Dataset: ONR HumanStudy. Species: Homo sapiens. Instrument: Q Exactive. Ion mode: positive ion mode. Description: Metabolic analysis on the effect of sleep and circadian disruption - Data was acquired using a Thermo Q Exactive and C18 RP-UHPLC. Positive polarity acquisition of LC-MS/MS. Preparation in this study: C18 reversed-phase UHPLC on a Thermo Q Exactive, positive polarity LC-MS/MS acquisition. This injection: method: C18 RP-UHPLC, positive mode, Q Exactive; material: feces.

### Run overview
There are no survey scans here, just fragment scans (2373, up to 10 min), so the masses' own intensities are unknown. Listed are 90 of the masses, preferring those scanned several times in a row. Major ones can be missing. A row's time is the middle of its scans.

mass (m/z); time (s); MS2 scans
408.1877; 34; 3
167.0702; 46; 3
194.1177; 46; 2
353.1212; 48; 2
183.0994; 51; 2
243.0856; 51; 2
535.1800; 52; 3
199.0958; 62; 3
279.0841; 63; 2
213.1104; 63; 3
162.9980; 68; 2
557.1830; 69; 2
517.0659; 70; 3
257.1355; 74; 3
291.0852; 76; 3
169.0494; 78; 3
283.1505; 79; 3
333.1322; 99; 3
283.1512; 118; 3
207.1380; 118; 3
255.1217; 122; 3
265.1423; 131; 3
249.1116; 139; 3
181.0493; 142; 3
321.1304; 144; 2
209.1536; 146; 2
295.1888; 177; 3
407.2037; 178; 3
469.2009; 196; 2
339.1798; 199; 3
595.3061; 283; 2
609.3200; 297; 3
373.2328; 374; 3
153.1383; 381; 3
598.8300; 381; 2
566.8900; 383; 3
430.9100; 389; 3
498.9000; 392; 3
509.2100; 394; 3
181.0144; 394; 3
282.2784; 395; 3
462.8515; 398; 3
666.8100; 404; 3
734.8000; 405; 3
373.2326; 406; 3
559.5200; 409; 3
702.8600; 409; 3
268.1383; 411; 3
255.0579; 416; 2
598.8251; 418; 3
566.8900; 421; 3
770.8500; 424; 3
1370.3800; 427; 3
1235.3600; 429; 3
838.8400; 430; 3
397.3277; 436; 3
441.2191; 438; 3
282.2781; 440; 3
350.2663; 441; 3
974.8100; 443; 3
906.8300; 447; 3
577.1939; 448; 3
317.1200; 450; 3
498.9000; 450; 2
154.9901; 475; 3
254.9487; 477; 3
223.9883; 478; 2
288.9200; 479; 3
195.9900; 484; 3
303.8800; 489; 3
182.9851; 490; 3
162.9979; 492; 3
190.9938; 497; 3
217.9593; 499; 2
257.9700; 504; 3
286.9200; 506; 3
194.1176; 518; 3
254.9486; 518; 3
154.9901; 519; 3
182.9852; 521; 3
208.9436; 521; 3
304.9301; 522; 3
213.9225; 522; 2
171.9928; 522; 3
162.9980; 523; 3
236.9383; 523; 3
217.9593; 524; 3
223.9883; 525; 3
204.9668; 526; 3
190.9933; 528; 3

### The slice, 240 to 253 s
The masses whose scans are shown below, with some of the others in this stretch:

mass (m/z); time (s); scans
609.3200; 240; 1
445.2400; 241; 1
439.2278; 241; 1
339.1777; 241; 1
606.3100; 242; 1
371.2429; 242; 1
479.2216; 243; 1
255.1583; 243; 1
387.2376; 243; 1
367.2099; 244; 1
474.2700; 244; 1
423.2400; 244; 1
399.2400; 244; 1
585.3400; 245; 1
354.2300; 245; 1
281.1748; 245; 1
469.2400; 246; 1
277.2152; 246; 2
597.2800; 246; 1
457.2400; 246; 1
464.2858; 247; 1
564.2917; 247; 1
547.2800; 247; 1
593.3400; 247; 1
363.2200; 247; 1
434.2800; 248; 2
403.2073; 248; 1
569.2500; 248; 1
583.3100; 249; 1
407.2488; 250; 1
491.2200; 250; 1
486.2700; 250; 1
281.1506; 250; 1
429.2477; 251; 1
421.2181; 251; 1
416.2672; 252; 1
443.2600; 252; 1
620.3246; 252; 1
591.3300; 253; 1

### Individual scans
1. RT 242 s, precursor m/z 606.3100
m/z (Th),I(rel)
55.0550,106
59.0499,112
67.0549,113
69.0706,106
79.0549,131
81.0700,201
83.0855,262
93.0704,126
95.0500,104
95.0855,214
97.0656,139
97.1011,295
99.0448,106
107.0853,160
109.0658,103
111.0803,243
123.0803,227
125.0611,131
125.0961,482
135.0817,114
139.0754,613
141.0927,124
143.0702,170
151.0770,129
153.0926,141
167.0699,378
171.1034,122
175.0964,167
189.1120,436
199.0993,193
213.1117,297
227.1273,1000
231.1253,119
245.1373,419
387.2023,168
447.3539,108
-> Fragments with one fitting formula: 109.0658 C7H9O+, 107.0853 C8H11+, 97.1011 C7H13+, 95.0855 C7H11+, 95.0500 C6H7O+, 93.0704 C7H9+, 83.0855 C6H11+, 81.0700 C6H9+, 79.0549 C6H7+, 69.0706 C5H9+, 67.0549 C5H7+, 59.0499 C3H7O+, 55.0550 C4H7+. Ranked ion formulas (unconfirmed): C28H48NO13+ 0.20. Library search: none.

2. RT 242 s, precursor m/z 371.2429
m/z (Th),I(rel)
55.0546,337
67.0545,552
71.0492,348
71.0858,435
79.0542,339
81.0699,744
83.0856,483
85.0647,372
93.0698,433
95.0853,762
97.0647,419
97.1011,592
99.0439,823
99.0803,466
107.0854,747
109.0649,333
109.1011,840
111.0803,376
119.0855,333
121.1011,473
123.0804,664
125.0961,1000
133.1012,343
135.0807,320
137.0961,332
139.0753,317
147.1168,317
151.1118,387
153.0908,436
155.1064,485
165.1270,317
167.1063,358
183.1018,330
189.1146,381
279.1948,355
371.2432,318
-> Ion formula probably C20H35O6+.
Peaks:
- 55.0546 C4H7+
- 67.0545 C5H7+
- 71.0492 C4H7O+
- 71.0858 C5H11+
- 79.0542 C6H7+
- 81.0699 C6H9+
- 83.0856 C6H11+
- 85.0647 C5H9O+
- 93.0698 C7H9+
- 95.0853 C7H11+
- 97.0647 C6H9O+
- 97.1011 C7H13+
- 99.0439 C5H7O2+
- 99.0803 C6H11O+
- 107.0854 C8H11+
- 109.0649 C7H9O+
- 109.1011 C8H13+
- 111.0803 C7H11O+
- 119.0855 C9H11+
- 133.1012 C10H13+
- 137.0961 C9H13O+
- 139.0753 C8H11O2+
- 147.1168 C11H15+
- 151.1118 C10H15O+
- 155.1064 C9H15O2+
- 165.1270 C11H17O+
- 167.1063 C10H15O2+
- 183.1018 C10H15O3+ (loss of C10H20O3)
- 279.1948 C17H27O3+ (loss of C3H8O3)
- 371.2432 C20H35O6+ precursor

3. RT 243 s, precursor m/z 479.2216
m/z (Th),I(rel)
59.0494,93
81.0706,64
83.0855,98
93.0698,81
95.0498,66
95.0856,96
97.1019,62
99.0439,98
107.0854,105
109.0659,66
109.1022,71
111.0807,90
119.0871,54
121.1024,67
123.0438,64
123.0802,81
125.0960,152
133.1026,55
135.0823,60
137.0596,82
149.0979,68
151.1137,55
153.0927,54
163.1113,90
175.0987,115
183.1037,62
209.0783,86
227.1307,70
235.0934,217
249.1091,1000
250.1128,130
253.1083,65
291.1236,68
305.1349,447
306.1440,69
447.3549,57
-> C23H36NaO9+; most likely C23H36O9 as [M+Na]+. No structure assigned. A better scan would help confirm this.
Peaks:
- 59.0494 C3H7O+
- 81.0706 C6H9+
- 83.0855 C6H11+
- 93.0698 C7H9+
- 95.0498 C6H7O+
- 95.0856 C7H11+
- 97.1019 C7H13+
- 99.0439 C5H7O2+
- 107.0854 C8H11+
- 109.0659 C7H9O+
- 109.1022 C8H13+
- 111.0807 C7H11O+
- 123.0438 C7H7O2+
- 137.0596 C8H9O2+
- 163.1113 C11H15O+
- 209.0783 C9H14NaO4+
- 235.0934 C11H16NaO4+
- 249.1091 C12H18NaO4+
- 253.1083 C13H17O5+
- 291.1236 C16H19O5+
- 305.1349 C15H22NaO5+ (loss of C8H14O4)

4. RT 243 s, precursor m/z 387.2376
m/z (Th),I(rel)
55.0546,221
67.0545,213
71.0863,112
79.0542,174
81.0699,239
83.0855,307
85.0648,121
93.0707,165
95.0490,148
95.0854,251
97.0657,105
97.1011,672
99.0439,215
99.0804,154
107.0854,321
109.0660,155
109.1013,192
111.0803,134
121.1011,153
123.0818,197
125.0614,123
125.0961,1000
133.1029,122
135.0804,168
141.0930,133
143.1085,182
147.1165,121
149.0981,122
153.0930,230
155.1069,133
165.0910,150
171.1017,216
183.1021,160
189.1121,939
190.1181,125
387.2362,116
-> Ion formula probably C20H35O7+.
Peaks:
- 55.0546 C4H7+
- 67.0545 C5H7+
- 71.0863 C5H11+
- 79.0542 C6H7+
- 81.0699 C6H9+
- 83.0855 C6H11+
- 85.0648 C5H9O+
- 93.0707 C7H9+
- 95.0490 C6H7O+
- 95.0854 C7H11+
- 97.0657 C6H9O+
- 97.1011 C7H13+
- 99.0439 C5H7O2+
- 99.0804 C6H11O+
- 107.0854 C8H11+
- 109.0660 C7H9O+
- 109.1013 C8H13+
- 111.0803 C7H11O+
- 147.1165 C11H15+
- 155.1069 C9H15O2+
- 165.0910 C10H13O2+
- 171.1017 C9H15O3+
- 183.1021 C10H15O3+
- 189.1121 C9H17O4+ (loss of C11H18O3)
- 387.2362 C20H35O7+ precursor

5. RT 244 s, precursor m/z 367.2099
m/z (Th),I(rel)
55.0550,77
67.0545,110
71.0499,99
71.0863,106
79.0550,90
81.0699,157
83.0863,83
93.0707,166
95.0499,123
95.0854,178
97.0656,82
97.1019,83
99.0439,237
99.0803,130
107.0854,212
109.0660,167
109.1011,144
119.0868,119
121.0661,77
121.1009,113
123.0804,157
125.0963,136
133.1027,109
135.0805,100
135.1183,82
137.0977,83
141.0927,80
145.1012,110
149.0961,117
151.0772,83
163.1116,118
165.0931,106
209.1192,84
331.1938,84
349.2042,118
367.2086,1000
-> Ion formula probably C20H31O6+.
Peaks:
- 55.0550 C4H7+
- 67.0545 C5H7+
- 71.0499 C4H7O+
- 71.0863 C5H11+
- 79.0550 C6H7+
- 81.0699 C6H9+
- 83.0863 C6H11+
- 93.0707 C7H9+
- 95.0499 C6H7O+
- 95.0854 C7H11+
- 97.0656 C6H9O+
- 97.1019 C7H13+
- 99.0439 C5H7O2+
- 99.0803 C6H11O+
- 107.0854 C8H11+
- 109.0660 C7H9O+
- 109.1011 C8H13+
- 119.0868 C9H11+
- 121.0661 C8H9O+
- 145.1012 C11H13+
- 149.0961 C10H13O+
- 163.1116 C11H15O+
- 367.2086 C20H31O6+ precursor

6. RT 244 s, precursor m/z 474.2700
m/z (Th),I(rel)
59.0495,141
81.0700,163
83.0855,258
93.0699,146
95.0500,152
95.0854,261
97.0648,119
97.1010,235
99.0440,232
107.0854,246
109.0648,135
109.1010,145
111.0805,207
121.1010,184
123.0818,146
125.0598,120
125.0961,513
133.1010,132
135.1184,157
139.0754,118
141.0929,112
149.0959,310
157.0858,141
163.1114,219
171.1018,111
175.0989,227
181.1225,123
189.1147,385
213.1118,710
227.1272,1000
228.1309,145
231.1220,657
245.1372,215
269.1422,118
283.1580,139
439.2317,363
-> Comes out with scan 3, and the two masses fit one molecule, C23H36O9, as [M+Na]+ there and [M+NH4]+ here. That would make the ion C23H40NO9+.
Peaks:
- 59.0495 C3H7O+
- 81.0700 C6H9+
- 83.0855 C6H11+
- 93.0699 C7H9+
- 95.0500 C6H7O+
- 95.0854 C7H11+
- 97.0648 C6H9O+
- 97.1010 C7H13+
- 99.0440 C5H7O2+
- 107.0854 C8H11+
- 109.0648 C7H9O+
- 109.1010 C8H13+
- 111.0805 C7H11O+
- 125.0598 C7H9O2+
- 133.1010 C10H13+
- 139.0754 C8H11O2+
- 149.0959 C10H13O+
- 157.0858 C8H13O3+
- 163.1114 C11H15O+
- 171.1018 C9H15O3+
- 181.1225 C11H17O2+
- 213.1118 C11H17O4+
- 227.1272 C12H19O4+
- 231.1220 C11H19O5+
- 245.1372 C12H21O5+
- 439.2317 C23H35O8+ (loss of H2O + NH3)

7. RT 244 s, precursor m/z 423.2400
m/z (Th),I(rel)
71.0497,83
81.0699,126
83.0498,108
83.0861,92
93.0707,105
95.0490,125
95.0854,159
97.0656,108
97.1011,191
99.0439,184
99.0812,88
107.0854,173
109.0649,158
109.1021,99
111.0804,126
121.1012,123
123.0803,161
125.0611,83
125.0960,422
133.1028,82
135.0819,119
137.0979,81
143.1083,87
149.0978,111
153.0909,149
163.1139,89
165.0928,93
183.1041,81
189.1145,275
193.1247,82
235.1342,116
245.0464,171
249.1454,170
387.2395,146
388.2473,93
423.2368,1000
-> Fragments with one fitting formula: 109.1021 C8H13+, 107.0854 C8H11+, 97.1011 C7H13+, 95.0854 C7H11+, 93.0707 C7H9+, 83.0861 C6H11+, 81.0699 C6H9+. No formula scored well. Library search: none.

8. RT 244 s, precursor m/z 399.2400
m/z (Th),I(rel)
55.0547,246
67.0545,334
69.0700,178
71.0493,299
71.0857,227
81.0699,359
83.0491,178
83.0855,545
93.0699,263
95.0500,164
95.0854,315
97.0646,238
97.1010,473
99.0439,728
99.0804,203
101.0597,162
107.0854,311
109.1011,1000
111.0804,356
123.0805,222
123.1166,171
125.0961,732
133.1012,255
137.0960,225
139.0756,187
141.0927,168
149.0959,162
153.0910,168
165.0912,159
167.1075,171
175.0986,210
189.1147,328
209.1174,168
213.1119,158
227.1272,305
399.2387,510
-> Ion formula probably C21H35O7+.
Peaks:
- 55.0547 C4H7+
- 67.0545 C5H7+
- 69.0700 C5H9+
- 71.0493 C4H7O+
- 71.0857 C5H11+
- 81.0699 C6H9+
- 83.0491 C5H7O+
- 83.0855 C6H11+
- 93.0699 C7H9+
- 95.0500 C6H7O+
- 95.0854 C7H11+
- 97.0646 C6H9O+
- 97.1010 C7H13+
- 99.0439 C5H7O2+
- 99.0804 C6H11O+
- 101.0597 C5H9O2+
- 107.0854 C8H11+
- 109.1011 C8H13+
- 111.0804 C7H11O+
- 123.1166 C9H15+
- 133.1012 C10H13+
- 137.0960 C9H13O+
- 139.0756 C8H11O2+
- 149.0959 C10H13O+
- 165.0912 C10H13O2+
- 167.1075 C10H15O2+
- 209.1174 C12H17O3+ (loss of C9H18O4)
- 213.1119 C11H17O4+ (loss of C10H18O3)
- 227.1272 C12H19O4+ (loss of C9H16O3)
- 399.2387 C21H35O7+ precursor

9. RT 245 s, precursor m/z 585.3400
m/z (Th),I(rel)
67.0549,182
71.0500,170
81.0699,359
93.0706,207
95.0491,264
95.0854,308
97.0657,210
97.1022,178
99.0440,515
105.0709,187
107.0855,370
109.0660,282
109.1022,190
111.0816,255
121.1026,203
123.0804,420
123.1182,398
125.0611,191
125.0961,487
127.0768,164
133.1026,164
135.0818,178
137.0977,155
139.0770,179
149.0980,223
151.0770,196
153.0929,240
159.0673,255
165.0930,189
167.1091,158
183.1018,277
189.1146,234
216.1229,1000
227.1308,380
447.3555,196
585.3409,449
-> Fragments with one fitting formula: 125.0611 C7H9O2+, 123.1182 C9H15+, 111.0816 C7H11O+, 109.1022 C8H13+, 109.0660 C7H9O+, 107.0855 C8H11+, 105.0709 C8H9+, 97.1022 C7H13+, 97.0657 C6H9O+, 95.0854 C7H11+, 93.0706 C7H9+, 81.0699 C6H9+, 71.0500 C4H7O+, 67.0549 C5H7+. No formula scored well. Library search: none.

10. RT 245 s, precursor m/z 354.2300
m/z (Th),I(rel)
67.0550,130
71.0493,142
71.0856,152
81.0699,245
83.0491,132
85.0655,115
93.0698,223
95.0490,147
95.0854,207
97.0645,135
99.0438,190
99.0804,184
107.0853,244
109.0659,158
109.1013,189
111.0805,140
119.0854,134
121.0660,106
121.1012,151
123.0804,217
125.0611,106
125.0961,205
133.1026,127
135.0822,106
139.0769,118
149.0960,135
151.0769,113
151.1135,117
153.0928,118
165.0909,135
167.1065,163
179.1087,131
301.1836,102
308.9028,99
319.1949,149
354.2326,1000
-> Ion formula probably C19H32NO5+. This spectrum alone may not be enough to confirm it.
Peaks:
- 67.0550 C5H7+
- 71.0493 C4H7O+
- 71.0856 C5H11+
- 81.0699 C6H9+
- 83.0491 C5H7O+
- 85.0655 C5H9O+
- 93.0698 C7H9+
- 95.0490 C6H7O+
- 95.0854 C7H11+
- 97.0645 C6H9O+
- 99.0438 C5H7O2+
- 99.0804 C6H11O+
- 107.0853 C8H11+
- 109.0659 C7H9O+
- 109.1013 C8H13+
- 111.0805 C7H11O+
- 119.0854 C9H11+
- 121.0660 C8H9O+
- 125.0611 C7H9O2+
- 133.1026 C10H13+
- 149.0960 C10H13O+
- 165.0909 C10H13O2+ (loss of C9H19NO3)
- 167.1065 C10H15O2+ (loss of C9H17NO3)

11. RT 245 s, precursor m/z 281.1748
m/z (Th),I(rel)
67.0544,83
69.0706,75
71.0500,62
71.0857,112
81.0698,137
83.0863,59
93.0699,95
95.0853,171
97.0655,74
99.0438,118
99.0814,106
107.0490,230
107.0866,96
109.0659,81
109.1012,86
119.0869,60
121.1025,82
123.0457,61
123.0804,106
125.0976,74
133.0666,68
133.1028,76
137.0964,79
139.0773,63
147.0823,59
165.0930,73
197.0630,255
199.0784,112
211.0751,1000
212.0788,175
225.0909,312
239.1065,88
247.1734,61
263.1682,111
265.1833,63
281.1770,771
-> Ion formula probably C16H25O4+.

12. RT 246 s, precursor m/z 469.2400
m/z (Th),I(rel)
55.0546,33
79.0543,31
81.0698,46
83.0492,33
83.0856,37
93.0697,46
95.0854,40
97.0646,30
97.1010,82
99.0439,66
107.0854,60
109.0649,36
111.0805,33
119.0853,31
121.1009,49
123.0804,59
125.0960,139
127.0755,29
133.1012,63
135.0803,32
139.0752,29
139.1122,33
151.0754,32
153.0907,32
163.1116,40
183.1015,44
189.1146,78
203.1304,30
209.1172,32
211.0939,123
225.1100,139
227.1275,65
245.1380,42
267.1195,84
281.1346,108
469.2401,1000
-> Ion formula probably C22H38NaO9+.
Peaks:
- 55.0546 C4H7+
- 79.0543 C6H7+
- 81.0698 C6H9+
- 83.0492 C5H7O+
- 83.0856 C6H11+
- 93.0697 C7H9+
- 95.0854 C7H11+
- 97.0646 C6H9O+
- 97.1010 C7H13+
- 99.0439 C5H7O2+
- 107.0854 C8H11+
- 109.0649 C7H9O+
- 111.0805 C7H11O+
- 119.0853 C9H11+
- 127.0755 C7H11O2+
- 133.1012 C10H13+
- 139.0752 C8H11O2+
- 139.1122 C9H15O+
- 151.0754 C9H11O2+
- 163.1116 C11H15O+
- 183.1015 C10H15O3+
- 209.1172 C12H17O3+
- 211.0939 C9H16NaO4+
- 227.1275 C12H19O4+
- 267.1195 C12H20NaO5+
- 281.1346 C13H22NaO5+ (loss of C9H16O4)
- 469.2401 C22H38NaO9+ precursor

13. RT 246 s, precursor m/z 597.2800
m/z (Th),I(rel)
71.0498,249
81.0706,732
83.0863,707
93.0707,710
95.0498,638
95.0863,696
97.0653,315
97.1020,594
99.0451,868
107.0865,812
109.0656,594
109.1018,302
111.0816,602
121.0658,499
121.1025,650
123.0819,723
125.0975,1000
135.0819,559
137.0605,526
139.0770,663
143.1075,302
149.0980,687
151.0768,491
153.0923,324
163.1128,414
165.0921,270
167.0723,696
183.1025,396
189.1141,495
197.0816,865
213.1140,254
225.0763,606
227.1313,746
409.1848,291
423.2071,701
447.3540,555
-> Fragments with one fitting formula: 143.1075 C8H15O2+, 121.0658 C8H9O+, 111.0816 C7H11O+, 109.1018 C8H13+, 107.0865 C8H11+, 99.0451 C5H7O2+, 97.1020 C7H13+, 95.0863 C7H11+, 93.0707 C7H9+, 83.0863 C6H11+, 81.0706 C6H9+. No formula scored well. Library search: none.

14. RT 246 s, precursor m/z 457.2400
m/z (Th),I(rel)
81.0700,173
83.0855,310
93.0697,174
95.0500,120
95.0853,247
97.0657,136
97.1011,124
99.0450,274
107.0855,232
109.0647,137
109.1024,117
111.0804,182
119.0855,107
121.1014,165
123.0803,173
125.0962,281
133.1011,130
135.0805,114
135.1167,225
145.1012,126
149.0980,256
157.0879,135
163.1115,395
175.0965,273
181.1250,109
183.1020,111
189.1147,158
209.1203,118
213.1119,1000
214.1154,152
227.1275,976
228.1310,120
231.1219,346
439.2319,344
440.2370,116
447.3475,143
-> Comes out with scan 3, and the two masses fit one molecule, C23H36O9, as [M+Na]+ there and [M+H]+ here. Going by this scan only: Losses from the precursor: H2O to 439.2319. Fragments with one fitting formula: 145.1012 C11H13+, 135.1167 C10H15+, 133.1011 C10H13+, 119.0855 C9H11+, 109.1024 C8H13+, 107.0855 C8H11+, 99.0450 C5H7O2+, 97.1011 C7H13+, 97.0657 C6H9O+, 95.0853 C7H11+, 95.0500 C6H7O+, 93.0697 C7H9+, 83.0855 C6H11+, 81.0700 C6H9+. Ranked ion formulas (unconfirmed): C18H37N2O11+ 0.29. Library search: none.

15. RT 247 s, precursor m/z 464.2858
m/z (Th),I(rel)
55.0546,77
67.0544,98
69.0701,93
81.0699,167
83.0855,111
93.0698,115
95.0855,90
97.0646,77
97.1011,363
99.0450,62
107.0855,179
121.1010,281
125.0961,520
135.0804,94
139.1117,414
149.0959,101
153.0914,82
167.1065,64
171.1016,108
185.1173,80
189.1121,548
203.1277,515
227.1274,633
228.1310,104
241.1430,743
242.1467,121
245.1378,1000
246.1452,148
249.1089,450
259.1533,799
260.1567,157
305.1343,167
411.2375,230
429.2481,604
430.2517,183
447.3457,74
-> Ion formula probably C22H42NO9+.
Peaks:
- 55.0546 C4H7+
- 67.0544 C5H7+
- 69.0701 C5H9+
- 81.0699 C6H9+
- 83.0855 C6H11+
- 93.0698 C7H9+
- 95.0855 C7H11+
- 97.0646 C6H9O+
- 97.1011 C7H13+
- 99.0450 C5H7O2+
- 107.0855 C8H11+
- 139.1117 C9H15O+
- 149.0959 C10H13O+
- 167.1065 C10H15O2+
- 171.1016 C9H15O3+
- 185.1173 C10H17O3+
- 189.1121 C9H17O4+
- 203.1277 C10H19O4+
- 227.1274 C12H19O4+
- 241.1430 C13H21O4+
- 245.1378 C12H21O5+
- 259.1533 C13H23O5+
- 411.2375 C22H35O7+ (loss of 2 H2O + NH3)
- 429.2481 C22H37O8+ (loss of H2O + NH3)

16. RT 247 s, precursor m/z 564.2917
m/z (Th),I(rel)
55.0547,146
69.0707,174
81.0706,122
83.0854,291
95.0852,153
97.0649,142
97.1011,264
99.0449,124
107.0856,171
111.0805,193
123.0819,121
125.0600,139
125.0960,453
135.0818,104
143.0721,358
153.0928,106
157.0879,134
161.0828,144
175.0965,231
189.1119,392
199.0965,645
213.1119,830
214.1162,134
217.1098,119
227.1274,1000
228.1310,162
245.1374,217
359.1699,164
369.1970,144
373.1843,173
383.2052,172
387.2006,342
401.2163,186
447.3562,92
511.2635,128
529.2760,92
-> Fragments with one fitting formula: 107.0856 C8H11+, 97.1011 C7H13+, 83.0854 C6H11+, 81.0706 C6H9+, 69.0707 C5H9+, 55.0547 C4H7+. No formula scored well. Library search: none.

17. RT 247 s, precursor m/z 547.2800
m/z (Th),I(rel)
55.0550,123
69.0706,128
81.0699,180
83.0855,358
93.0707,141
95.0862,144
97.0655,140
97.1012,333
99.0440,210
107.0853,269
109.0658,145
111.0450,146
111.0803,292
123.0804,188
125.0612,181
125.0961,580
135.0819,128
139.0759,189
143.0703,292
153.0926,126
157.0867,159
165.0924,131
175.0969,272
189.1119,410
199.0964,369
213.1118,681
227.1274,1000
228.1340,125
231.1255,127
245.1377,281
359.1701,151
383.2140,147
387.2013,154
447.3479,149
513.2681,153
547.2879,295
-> Fragments with one fitting formula: 111.0450 C6H7O2+, 109.0658 C7H9O+, 107.0853 C8H11+, 97.1012 C7H13+, 95.0862 C7H11+, 93.0707 C7H9+, 83.0855 C6H11+, 81.0699 C6H9+, 69.0706 C5H9+, 55.0550 C4H7+. No formula scored well. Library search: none.

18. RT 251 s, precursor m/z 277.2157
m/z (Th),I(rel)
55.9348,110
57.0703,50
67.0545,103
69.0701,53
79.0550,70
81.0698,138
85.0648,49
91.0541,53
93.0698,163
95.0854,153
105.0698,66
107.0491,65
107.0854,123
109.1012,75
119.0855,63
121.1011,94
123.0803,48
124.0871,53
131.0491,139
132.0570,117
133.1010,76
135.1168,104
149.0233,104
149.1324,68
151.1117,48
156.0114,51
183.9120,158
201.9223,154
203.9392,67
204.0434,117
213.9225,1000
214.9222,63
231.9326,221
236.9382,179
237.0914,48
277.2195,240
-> The ion is C18H29O2+. Much of the strong signal is not assigned to this ion.

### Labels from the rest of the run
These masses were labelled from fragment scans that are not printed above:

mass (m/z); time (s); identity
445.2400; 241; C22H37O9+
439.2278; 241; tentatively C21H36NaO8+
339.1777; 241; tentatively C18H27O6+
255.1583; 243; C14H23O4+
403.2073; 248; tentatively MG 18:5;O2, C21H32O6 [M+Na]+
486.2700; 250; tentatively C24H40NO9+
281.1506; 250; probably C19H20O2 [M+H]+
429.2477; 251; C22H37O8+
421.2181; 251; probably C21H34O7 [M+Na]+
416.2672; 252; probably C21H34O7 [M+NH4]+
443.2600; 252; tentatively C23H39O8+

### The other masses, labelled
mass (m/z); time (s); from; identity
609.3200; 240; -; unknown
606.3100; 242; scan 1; unknown
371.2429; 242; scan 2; tentatively C20H35O6+
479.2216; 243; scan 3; probably C23H36O9 [M+Na]+
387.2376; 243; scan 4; tentatively C20H35O7+
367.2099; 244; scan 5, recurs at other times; tentatively C20H31O6+ (perhaps background, or a peak's tail)
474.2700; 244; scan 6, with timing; probably [M+NH4]+ of the molecule that gives 479.2216 (C23H36O9)
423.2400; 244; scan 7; unknown
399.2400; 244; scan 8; tentatively C21H35O7+
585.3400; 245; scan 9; unknown
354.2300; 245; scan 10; tentatively C19H32NO5+
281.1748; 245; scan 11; tentatively C16H25O4+
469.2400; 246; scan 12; tentatively C22H38NaO9+
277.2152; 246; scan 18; probably C18H29O2+ (the spectrum may be mixed)
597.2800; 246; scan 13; unknown
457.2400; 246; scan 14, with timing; probably [M+H]+ of the molecule that gives 479.2216 (C23H36O9)
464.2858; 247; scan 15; tentatively C22H42NO9+
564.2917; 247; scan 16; unknown
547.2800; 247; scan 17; unknown
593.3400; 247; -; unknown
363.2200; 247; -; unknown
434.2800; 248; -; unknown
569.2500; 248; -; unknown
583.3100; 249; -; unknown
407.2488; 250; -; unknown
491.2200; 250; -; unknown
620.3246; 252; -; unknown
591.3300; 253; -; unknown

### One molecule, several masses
- At 243 s, 3 masses probably come from one molecule, C23H36O9: 479.2216 [M+Na]+, 457.2400 [M+H]+ and 474.2700 [M+NH4]+.